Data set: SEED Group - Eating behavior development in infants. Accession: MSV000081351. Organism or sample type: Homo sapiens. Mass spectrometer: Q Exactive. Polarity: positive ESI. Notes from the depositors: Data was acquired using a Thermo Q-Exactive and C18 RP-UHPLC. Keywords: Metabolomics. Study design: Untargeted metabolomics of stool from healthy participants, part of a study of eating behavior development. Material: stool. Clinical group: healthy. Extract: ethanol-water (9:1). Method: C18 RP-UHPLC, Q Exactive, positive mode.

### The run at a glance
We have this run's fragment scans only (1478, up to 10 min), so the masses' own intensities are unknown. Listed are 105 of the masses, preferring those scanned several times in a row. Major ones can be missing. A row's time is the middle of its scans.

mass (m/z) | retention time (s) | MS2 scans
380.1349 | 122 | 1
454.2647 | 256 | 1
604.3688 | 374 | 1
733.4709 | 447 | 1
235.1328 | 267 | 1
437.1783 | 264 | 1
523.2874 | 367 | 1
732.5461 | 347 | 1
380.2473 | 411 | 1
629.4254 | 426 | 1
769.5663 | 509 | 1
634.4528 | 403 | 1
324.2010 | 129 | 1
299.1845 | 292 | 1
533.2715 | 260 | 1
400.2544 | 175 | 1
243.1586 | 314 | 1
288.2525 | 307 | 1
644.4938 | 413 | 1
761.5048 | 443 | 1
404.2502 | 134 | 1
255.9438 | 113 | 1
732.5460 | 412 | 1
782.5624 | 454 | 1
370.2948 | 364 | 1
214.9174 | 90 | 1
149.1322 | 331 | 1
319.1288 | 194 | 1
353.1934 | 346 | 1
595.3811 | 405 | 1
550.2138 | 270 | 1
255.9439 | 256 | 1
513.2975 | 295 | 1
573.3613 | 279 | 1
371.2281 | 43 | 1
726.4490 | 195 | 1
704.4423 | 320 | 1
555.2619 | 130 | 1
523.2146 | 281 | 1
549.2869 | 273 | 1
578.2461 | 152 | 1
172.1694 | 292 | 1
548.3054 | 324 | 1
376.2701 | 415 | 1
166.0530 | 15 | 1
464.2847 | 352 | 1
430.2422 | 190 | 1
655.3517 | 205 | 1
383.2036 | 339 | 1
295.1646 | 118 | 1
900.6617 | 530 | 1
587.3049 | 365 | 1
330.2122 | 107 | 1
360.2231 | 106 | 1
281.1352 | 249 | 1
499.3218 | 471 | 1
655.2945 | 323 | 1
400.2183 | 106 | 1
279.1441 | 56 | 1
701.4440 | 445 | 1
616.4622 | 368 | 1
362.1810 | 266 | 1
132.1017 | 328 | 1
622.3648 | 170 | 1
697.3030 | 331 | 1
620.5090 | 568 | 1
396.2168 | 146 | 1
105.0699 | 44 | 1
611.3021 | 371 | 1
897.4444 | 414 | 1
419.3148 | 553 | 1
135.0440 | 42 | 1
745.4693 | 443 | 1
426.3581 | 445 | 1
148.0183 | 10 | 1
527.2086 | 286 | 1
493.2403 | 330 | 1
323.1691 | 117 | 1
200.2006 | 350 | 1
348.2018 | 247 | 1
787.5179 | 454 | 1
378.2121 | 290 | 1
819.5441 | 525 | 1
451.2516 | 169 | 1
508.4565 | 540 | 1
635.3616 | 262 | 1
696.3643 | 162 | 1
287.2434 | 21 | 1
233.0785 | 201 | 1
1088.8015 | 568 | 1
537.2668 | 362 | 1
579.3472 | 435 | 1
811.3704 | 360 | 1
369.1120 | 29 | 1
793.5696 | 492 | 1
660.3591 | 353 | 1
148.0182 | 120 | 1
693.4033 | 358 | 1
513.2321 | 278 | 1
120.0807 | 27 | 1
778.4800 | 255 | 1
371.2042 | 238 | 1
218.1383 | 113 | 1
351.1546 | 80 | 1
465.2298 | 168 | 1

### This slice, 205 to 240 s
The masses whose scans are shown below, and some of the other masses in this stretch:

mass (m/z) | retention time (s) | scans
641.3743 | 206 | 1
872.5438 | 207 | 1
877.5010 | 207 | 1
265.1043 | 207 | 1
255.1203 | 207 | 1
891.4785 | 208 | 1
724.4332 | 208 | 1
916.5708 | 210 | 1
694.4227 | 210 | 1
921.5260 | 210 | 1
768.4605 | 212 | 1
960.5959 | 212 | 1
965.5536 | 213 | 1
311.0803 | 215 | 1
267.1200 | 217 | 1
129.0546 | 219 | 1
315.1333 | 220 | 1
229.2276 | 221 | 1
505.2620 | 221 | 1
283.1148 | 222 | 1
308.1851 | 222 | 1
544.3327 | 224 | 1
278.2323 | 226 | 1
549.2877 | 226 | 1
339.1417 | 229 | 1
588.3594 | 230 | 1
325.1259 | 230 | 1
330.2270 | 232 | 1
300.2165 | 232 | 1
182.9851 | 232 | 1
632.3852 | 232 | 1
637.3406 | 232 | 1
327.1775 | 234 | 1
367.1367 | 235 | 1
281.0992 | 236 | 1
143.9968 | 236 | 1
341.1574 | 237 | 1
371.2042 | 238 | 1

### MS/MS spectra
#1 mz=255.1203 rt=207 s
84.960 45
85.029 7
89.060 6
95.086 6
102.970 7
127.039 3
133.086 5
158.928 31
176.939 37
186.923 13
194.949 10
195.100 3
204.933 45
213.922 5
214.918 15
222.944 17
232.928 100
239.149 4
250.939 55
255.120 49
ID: Reads as inorganic or metal-containing ion. (p = 0.80)

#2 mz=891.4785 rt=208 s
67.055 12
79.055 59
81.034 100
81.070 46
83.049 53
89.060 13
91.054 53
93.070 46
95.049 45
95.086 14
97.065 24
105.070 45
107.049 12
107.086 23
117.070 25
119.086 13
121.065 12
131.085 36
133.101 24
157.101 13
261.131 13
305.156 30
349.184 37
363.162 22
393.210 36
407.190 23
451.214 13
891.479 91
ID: Fragments with one fitting formula: 157.101 C12H13+, 131.085 C10H11+, 121.065 C8H9O+, 119.086 C9H11+, 117.070 C9H9+, 107.086 C8H11+, 107.049 C7H7O+, 105.070 C8H9+, 97.065 C6H9O+, 95.086 C7H11+, 95.049 C6H7O+, 93.070 C7H9+, 91.054 C7H7+, 89.060 C4H9O2+, 83.049 C5H7O+, 81.070 C6H9+, 81.034 C5H5O+, 79.055 C6H7+, 67.055 C5H7+.

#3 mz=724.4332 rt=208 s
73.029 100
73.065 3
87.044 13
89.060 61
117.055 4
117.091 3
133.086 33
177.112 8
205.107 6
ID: Ion C31H66NO17+, likely [M+NH4]+ of C31H62O17; structure open. (p = 0.82). Likely class: Carboxylic acids and derivatives.
Annotated peaks:
  205.107 = C9H17O5+
  177.112 = C8H17O4+
  117.055 = C5H9O3+
  89.060 = C4H9O2+
  87.044 = C4H7O2+
  73.029 = C3H5O2+
Candidates for C31H62O17 [M+NH4]+, with the chance of each:
  0.15 O=C(O)CCOCCOCCOCCOCCOCCOCCOCCOCCOCCOCCOCCOCCOCCOCCO
  0.10 O=COCCOCCOCCOCCOCCOCCOCCOCCOCCOCCOCCOCCOCCOCCOCCO (in silico)
  0.08 COC(=O)COCCOCCOCCOCCOCCOCCOCCOCCOCCOCCOCCOCCOCCOCCO
  0.67 not listed

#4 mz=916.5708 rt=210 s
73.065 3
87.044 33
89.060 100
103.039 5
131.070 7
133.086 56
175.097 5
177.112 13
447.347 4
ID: [M+NH4]+ of C40H82O21, probably OCCOCCOCCOCCOCCOCCOCCOCCOCCOCCOCCOCCOCCOCCOCCOCCOCCOCCOCCOCCO. (p = 0.77). Likely class: Organooxygen compounds.
Annotated peaks:
  177.112 = C8H17O4+ (*CCOCCOCCOCCO)
  175.097 = C8H15O4+
  131.070 = C6H11O3+
  103.039 = C4H7O3+
  89.060 = C4H9O2+ (*CCOCCO)
  87.044 = C4H7O2+
Candidates for C40H82O21 [M+NH4]+, with the chance of each:
  0.77 OCCOCCOCCOCCOCCOCCOCCOCCOCCOCCOCCOCCOCCOCCOCCOCCOCCOCCOCCOCCO
  0.23 not listed

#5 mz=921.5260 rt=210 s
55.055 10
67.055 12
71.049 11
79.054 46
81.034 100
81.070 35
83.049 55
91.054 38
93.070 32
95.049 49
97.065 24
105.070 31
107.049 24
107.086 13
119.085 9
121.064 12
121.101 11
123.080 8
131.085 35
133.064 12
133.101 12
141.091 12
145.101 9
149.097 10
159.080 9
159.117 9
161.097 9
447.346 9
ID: Elutes with scan 4, and together they fit one molecule, C40H82O21, as [M+NH4]+ there and [M+Na]+ here. [M+Na]+ of C40H82O21; best candidate, uncertain: OCCOCCOCCOCCOCCOCCOCCOCCOCCOCCOCCOCCOCCOCCOCCOCCOCCOCCOCCOCCO. This scan alone may not settle the call. (p = 0.60).
Annotated peaks:
  161.097 = C11H13O+
  159.117 = C12H15+
  159.080 = C11H11O+
  149.097 = C10H13O+
  145.101 = C11H13+
  141.091 = C8H13O2+
  133.064 = C9H9O+
  131.085 = C10H11+
  123.080 = C8H11O+
  121.101 = C9H13+
  121.064 = C8H9O+
  119.085 = C9H11+
  107.086 = C8H11+
  107.049 = C7H7O+
  105.070 = C8H9+
  97.065 = C6H9O+
  95.049 = C6H7O+
  93.070 = C7H9+
  91.054 = C7H7+
  83.049 = C5H7O+
  81.070 = C6H9+
  81.034 = C5H5O+
  79.054 = C6H7+
  71.049 = C4H7O+
  67.055 = C5H7+
  55.055 = C4H7+
Candidates for C40H82O21 [M+Na]+, with the chance of each:
  0.60 OCCOCCOCCOCCOCCOCCOCCOCCOCCOCCOCCOCCOCCOCCOCCOCCOCCOCCOCCOCCO
  0.40 not listed

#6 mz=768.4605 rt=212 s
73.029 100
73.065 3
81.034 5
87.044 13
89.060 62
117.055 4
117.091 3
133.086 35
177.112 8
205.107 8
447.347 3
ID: Ion C33H70NO18+, likely [M+NH4]+ of C33H66O18; structure open. (p = 0.76).
Annotated peaks:
  205.107 = C9H17O5+
  177.112 = C8H17O4+
  117.055 = C5H9O3+
  89.060 = C4H9O2+
  87.044 = C4H7O2+
  81.034 = C5H5O+
  73.029 = C3H5O2+
Candidates for C33H66O18 [M+NH4]+, with the chance of each:
  0.20 O=C(O)CCOCCOCCOCCOCCOCCOCCOCCOCCOCCOCCOCCOCCOCCOCCOCCO
  0.11 COC(=O)COCCOCCOCCOCCOCCOCCOCCOCCOCCOCCOCCOCCOCCOCCOCCO
  0.09 O=COCCOCCOCCOCCOCCOCCOCCOCCOCCOCCOCCOCCOCCOCCOCCOCCO (in silico)
  0.60 not listed

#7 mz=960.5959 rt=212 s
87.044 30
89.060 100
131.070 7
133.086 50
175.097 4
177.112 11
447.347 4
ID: [M+NH4]+ of C42H86O22, probably OCCOCCOCCOCCOCCOCCOCCOCCOCCOCCOCCOCCOCCOCCOCCOCCOCCOCCOCCOCCOCCO. This scan alone may not settle the call. (p = 0.71).
Annotated peaks:
  447.347 = C28H47O4+
  177.112 = C8H17O4+ (*CCOCCOCCOCCO)
  131.070 = C6H11O3+
  89.060 = C4H9O2+ (*CCOCCO)
  87.044 = C4H7O2+
Candidates for C42H86O22 [M+NH4]+, with the chance of each:
  0.71 OCCOCCOCCOCCOCCOCCOCCOCCOCCOCCOCCOCCOCCOCCOCCOCCOCCOCCOCCOCCOCCO
  0.29 not listed

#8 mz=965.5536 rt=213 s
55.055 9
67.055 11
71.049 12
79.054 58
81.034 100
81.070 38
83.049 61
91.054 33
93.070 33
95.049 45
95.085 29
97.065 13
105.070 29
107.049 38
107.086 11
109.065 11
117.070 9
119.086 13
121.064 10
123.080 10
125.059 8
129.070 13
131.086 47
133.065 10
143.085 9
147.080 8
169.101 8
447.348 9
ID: Comes out with scan 7, and the two masses fit one molecule, C42H86O22, as [M+NH4]+ there and [M+Na]+ here. From this scan alone: Ion C44H85O22+, likely [2M+H]+ of C22H42O11; structure open. Another ion of the same compound would help confirm this. (p = 0.75).
Annotated peaks:
  447.348 = C28H47O4+
  169.101 = C13H13+
  147.080 = C10H11O+
  143.085 = C11H11+
  133.065 = C9H9O+
  131.086 = C10H11+
  129.070 = C10H9+
  125.059 = C7H9O2+
  123.080 = C8H11O+
  121.064 = C8H9O+
  119.086 = C9H11+
  117.070 = C9H9+
  109.065 = C7H9O+
  107.086 = C8H11+
  107.049 = C7H7O+
  105.070 = C8H9+
  97.065 = C6H9O+
  95.085 = C7H11+
  95.049 = C6H7O+
  93.070 = C7H9+
  91.054 = C7H7+
  83.049 = C5H7O+
  81.070 = C6H9+
  81.034 = C5H5O+
  79.054 = C6H7+
  71.049 = C4H7O+
  67.055 = C5H7+
  55.055 = C4H7+

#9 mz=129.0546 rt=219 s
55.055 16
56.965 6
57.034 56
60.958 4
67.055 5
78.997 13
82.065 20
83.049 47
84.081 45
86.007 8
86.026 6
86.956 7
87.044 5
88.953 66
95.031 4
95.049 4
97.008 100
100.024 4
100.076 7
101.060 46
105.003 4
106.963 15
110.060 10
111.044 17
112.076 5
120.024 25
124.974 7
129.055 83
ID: Precursor loses H2O to 111.044, CO to 101.060, CH2O2 to 83.049, C2H2O3 to 55.055. Fragments with one fitting formula: 111.044 C6H7O2+, 101.060 C5H9O2+, 87.044 C4H7O2+, 83.049 C5H7O+, 57.034 C3H5O+, 55.055 C4H7+.

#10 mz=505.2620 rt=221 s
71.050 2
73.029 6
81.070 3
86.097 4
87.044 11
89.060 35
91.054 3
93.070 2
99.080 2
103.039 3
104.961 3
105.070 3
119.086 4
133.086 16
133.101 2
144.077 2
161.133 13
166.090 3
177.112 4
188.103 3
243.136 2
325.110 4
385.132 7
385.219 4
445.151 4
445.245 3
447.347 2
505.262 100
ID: Fragments with one fitting formula: 161.133 C12H17+, 144.077 C5H10N3O2+, 119.086 C9H11+, 105.070 C8H9+, 103.039 C4H7O3+, 99.080 C6H11O+, 93.070 C7H9+, 91.054 C7H7+, 89.060 C4H9O2+, 87.044 C4H7O2+, 86.097 C5H12N+, 81.070 C6H9+, 73.029 C3H5O2+, 71.050 C4H7O+.

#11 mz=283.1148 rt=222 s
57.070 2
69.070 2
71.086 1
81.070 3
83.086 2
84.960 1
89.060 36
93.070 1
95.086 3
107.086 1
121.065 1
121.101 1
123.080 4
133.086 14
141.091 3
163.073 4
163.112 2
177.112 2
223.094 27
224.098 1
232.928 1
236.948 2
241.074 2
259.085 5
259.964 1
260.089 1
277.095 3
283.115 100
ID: Ion C12H20NaO6+, likely [M+Na]+ of C12H20O6; structure open. (p = 0.88).
Annotated peaks:
  283.115 = precursor
  223.094 = C10H16NaO4+ loss of C2H4O2
  177.112 = C8H17O4+
  163.112 = C11H15O+
  163.073 = C8H12NaO2+
  141.091 = C8H13O2+
  123.080 = C8H11O+
  121.101 = C9H13+
  95.086 = C7H11+
  93.070 = C7H9+
  89.060 = C4H9O2+
  83.086 = C6H11+
  81.070 = C6H9+
  71.086 = C5H11+
  69.070 = C5H9+
  57.070 = C4H9+

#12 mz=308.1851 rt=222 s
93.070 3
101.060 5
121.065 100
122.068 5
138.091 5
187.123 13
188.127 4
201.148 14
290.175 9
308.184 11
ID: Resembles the [M+H-H2O]+ spectrum of 3-hydroxynonanoyl tyramine (CCCCCCC(O)CC(=O)NCCc1ccc(O)cc1, m/z 276.1958); the precursor differs by +O2. That gives C17H26NO4+. The formula is firmer than the structure.
Annotated peaks:
  308.184 = precursor
  138.091 = C8H12NO+
  121.065 = C8H9O+
  101.060 = C5H9O2+
  93.070 = C7H9+

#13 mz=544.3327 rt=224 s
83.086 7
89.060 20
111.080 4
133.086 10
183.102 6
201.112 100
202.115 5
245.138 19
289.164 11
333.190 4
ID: [M+NH4]+ of C24H46O12; best candidate, uncertain: O=C(CCCCCCC(=O)OCCOCCOCCOCCO)OCCOCCOCCOCCO. (p = 0.62). Likely class: Fatty Acyls.
Annotated peaks:
  289.164 = C14H25O6+
  245.138 = C12H21O5+
  201.112 = C10H17O4+
  183.102 = C10H15O3+
  89.060 = C4H9O2+
  83.086 = C6H11+
Candidates for C24H46O12 [M+NH4]+, with the chance of each:
  0.62 O=C(CCCCCCC(=O)OCCOCCOCCOCCO)OCCOCCOCCOCCO
  0.38 not listed

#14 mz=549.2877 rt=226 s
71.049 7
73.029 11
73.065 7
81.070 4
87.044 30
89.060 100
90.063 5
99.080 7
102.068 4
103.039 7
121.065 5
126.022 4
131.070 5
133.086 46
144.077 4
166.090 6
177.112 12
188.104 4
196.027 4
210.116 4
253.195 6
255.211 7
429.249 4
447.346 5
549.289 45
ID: Elutes with scan 13, and together they fit one molecule, C24H46O12, as [M+NH4]+ there and [M+Na]+ here. [M+Na]+ of C24H46O12; best candidate, uncertain: O=C(CCCCCCC(=O)OCCOCCOCCOCCO)OCCOCCOCCOCCO. Another ion of the same compound would help confirm this. (p = 0.55).
Annotated peaks:
  549.289 = precursor
  429.249 = C22H37O8+
  255.211 = C19H27+
  253.195 = C19H25+
  177.112 = C8H17O4+
  131.070 = C6H11O3+
  121.065 = C8H9O+
  103.039 = C4H7O3+
  99.080 = C6H11O+
  89.060 = C4H9O2+
  87.044 = C4H7O2+
  81.070 = C6H9+
  73.065 = C4H9O+
  73.029 = C3H5O2+
  71.049 = C4H7O+

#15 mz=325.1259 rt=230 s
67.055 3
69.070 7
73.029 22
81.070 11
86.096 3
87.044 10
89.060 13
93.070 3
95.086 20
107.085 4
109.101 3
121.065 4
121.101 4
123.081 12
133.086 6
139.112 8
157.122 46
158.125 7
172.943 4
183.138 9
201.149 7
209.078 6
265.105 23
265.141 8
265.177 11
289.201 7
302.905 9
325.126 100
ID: Ion C14H22NaO7+, likely [M+Na]+ of C14H22O7; structure open. (p = 0.77).
Annotated peaks:
  325.126 = precursor
  265.105 = C12H18NaO5+ loss of C2H4O2
  209.078 = C9H14NaO4+
  201.149 = C11H21O3+
  183.138 = C11H19O2+
  157.122 = C9H17O2+
  139.112 = C9H15O+
  123.081 = C8H11O+
  121.101 = C9H13+
  121.065 = C8H9O+
  109.101 = C8H13+
  107.085 = C8H11+
  95.086 = C7H11+
  93.070 = C7H9+
  89.060 = C4H9O2+
  87.044 = C4H7O2+
  81.070 = C6H9+
  73.029 = C3H5O2+
  69.070 = C5H9+
  67.055 = C5H7+
Candidates for C14H22O7 [M+Na]+, with the chance of each:
  0.13 (5,6-diacetyloxy-3,4-dimethyloxan-2-yl)methyl acetate, CC(=O)OCC1OC(OC(C)=O)C(OC(C)=O)C(C)C1C
  0.87 not listed

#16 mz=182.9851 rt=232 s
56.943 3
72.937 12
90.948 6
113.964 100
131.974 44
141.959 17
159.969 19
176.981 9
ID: Reads as inorganic or metal-containing ion. (p = 0.80)

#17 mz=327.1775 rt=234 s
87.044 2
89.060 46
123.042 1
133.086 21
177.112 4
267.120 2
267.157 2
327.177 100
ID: Ion C15H28NaO6+, likely [M+Na]+ of C15H28O6; structure open. This scan alone may not settle the call. (p = 0.75).
Annotated peaks:
  327.177 = precursor
  267.157 = C13H24NaO4+ loss of C2H4O2
  177.112 = C8H17O4+
  89.060 = C4H9O2+

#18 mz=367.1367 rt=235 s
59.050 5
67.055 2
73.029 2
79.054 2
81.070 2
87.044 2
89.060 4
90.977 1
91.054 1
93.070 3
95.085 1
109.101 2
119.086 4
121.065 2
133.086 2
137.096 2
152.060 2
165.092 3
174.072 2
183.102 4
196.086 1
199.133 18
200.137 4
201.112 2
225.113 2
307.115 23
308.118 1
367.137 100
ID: Ion C16H24NaO8+, likely [M+Na]+ of C16H24O8; structure open. (p = 0.74).
Annotated peaks:
  367.137 = precursor
  307.115 = C14H20NaO6+ loss of C2H4O2
  225.113 = C12H17O4+
  201.112 = C10H17O4+
  199.133 = C11H19O3+
  183.102 = C10H15O3+
  165.092 = C10H13O2+
  137.096 = C9H13O+
  121.065 = C8H9O+
  119.086 = C9H11+
  109.101 = C8H13+
  95.085 = C7H11+
  93.070 = C7H9+
  91.054 = C7H7+
  89.060 = C4H9O2+
  87.044 = C4H7O2+
  81.070 = C6H9+
  79.054 = C6H7+
  73.029 = C3H5O2+
  67.055 = C5H7+
  59.050 = C3H7O+

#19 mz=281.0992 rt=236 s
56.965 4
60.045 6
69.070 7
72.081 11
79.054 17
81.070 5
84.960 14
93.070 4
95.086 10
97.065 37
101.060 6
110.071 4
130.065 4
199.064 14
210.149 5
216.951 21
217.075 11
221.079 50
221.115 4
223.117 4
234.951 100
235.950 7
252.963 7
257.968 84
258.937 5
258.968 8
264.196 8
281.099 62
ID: Tentative composition C12H18NaO6+. This scan alone may not settle the call. Much of the strong signal is not assigned to this ion.

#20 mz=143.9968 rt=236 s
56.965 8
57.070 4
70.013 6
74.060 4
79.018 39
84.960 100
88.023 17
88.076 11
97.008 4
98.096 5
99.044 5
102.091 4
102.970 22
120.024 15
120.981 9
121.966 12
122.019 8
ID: Fragments with one fitting formula: 79.018 C5H3O+.

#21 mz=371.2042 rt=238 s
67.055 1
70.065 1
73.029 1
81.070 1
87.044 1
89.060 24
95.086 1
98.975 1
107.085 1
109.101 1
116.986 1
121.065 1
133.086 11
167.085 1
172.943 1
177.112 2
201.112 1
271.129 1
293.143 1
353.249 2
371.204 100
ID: Fragments with one fitting formula: 109.101 C8H13+, 95.086 C7H11+, 89.060 C4H9O2+, 87.044 C4H7O2+, 81.070 C6H9+. Formula candidates: C17H32NaO7+ 0.12.

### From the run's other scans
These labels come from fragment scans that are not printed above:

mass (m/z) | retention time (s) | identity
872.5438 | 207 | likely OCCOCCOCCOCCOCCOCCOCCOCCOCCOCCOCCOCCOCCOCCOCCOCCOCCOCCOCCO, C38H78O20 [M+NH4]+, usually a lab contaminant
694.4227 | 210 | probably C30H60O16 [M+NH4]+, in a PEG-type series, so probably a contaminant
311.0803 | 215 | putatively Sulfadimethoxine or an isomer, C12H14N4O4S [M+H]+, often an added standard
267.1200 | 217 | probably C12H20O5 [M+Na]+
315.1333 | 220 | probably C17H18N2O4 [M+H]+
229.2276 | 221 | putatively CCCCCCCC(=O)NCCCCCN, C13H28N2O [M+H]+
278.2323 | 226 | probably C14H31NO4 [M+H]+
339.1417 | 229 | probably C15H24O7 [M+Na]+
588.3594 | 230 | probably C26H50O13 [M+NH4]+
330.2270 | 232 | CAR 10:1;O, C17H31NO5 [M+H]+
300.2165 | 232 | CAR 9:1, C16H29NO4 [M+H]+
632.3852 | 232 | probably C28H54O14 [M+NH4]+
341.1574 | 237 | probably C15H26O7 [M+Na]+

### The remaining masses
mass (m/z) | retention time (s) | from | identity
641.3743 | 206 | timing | probably [M+H-2H2O]+ of the molecule that gives 694.4227 (C30H60O16), in a PEG-type series, so probably a contaminant
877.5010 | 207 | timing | probably [M+Na]+ of the molecule that gives 872.5438 (C38H78O20), usually a lab contaminant
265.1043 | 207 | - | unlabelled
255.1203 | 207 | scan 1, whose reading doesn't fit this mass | unlabelled
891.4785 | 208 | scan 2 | unlabelled
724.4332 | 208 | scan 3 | probably C31H62O17 [M+NH4]+
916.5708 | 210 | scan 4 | likely OCCOCCOCCOCCOCCOCCOCCOCCOCCOCCOCCOCCOCCOCCOCCOCCOCCOCCOCCOCCO, C40H82O21 [M+NH4]+, usually a lab contaminant
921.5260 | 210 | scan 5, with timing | probably [M+Na]+ of the molecule that gives 916.5708 (C40H82O21), usually a lab contaminant
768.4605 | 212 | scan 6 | probably C33H66O18 [M+NH4]+
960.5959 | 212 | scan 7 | likely OCCOCCOCCOCCOCCOCCOCCOCCOCCOCCOCCOCCOCCOCCOCCOCCOCCOCCOCCOCCOCCO, C42H86O22 [M+NH4]+, usually a lab contaminant
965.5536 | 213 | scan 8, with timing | probably C22H42O11 [2M+H]+, though it may just be [M+Na]+ of the molecule that gives 960.5959 (C42H86O22), usually a lab contaminant
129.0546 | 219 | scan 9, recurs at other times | unlabelled (perhaps background, or a peak's tail)
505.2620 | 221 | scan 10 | unlabelled
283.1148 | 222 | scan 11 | probably C12H20O6 [M+Na]+
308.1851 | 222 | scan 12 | C17H26NO4+
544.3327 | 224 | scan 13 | tentatively O=C(CCCCCCC(=O)OCCOCCOCCOCCO)OCCOCCOCCOCCO, C24H46O12 [M+NH4]+, usually a lab contaminant
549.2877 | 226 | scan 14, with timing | probably [M+Na]+ of the molecule that gives 544.3327 (tentatively O=C(CCCCCCC(=O)OCCOCCOCCOCCO)OCCOCCOCCOCCO), usually a lab contaminant
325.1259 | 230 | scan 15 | probably C14H22O7 [M+Na]+
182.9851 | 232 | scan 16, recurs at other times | probably an inorganic or metal-containing ion (perhaps background, or a peak's tail)
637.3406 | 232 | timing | probably [M+Na]+ of the molecule that gives 632.3852 (C28H54O14)
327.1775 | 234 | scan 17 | probably C15H28O6 [M+Na]+
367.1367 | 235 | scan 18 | probably C16H24O8 [M+Na]+
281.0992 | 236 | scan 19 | tentatively C12H18NaO6+ (the spectrum may be mixed)
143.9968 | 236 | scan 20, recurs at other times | unlabelled (perhaps background, or a peak's tail)
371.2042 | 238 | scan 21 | unlabelled

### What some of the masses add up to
- At 207 s, 2 masses probably come from one molecule, likely OCCOCCOCCOCCOCCOCCOCCOCCOCCOCCOCCOCCOCCOCCOCCOCCOCCOCCOCCO (C38H78O20), usually a lab contaminant: 872.5438 [M+NH4]+ and 877.5010 [M+Na]+.
- At 210 s, 2 masses probably come from one molecule, likely OCCOCCOCCOCCOCCOCCOCCOCCOCCOCCOCCOCCOCCOCCOCCOCCOCCOCCOCCOCCO (C40H82O21), usually a lab contaminant: 916.5708 [M+NH4]+ and 921.5260 [M+Na]+.
- At 210 s, 2 masses probably come from one molecule, C30H60O16, in a PEG-type series, so probably a contaminant: 694.4227 [M+NH4]+ and 641.3743 [M+H-2H2O]+.
- At 224 s, 2 masses probably come from one molecule, tentatively O=C(CCCCCCC(=O)OCCOCCOCCOCCO)OCCOCCOCCOCCO (C24H46O12), usually a lab contaminant: 544.3327 [M+NH4]+ and 549.2877 [M+Na]+.
- At 232 s, 2 masses probably come from one molecule, C28H54O14: 632.3852 [M+NH4]+ and 637.3406 [M+Na]+.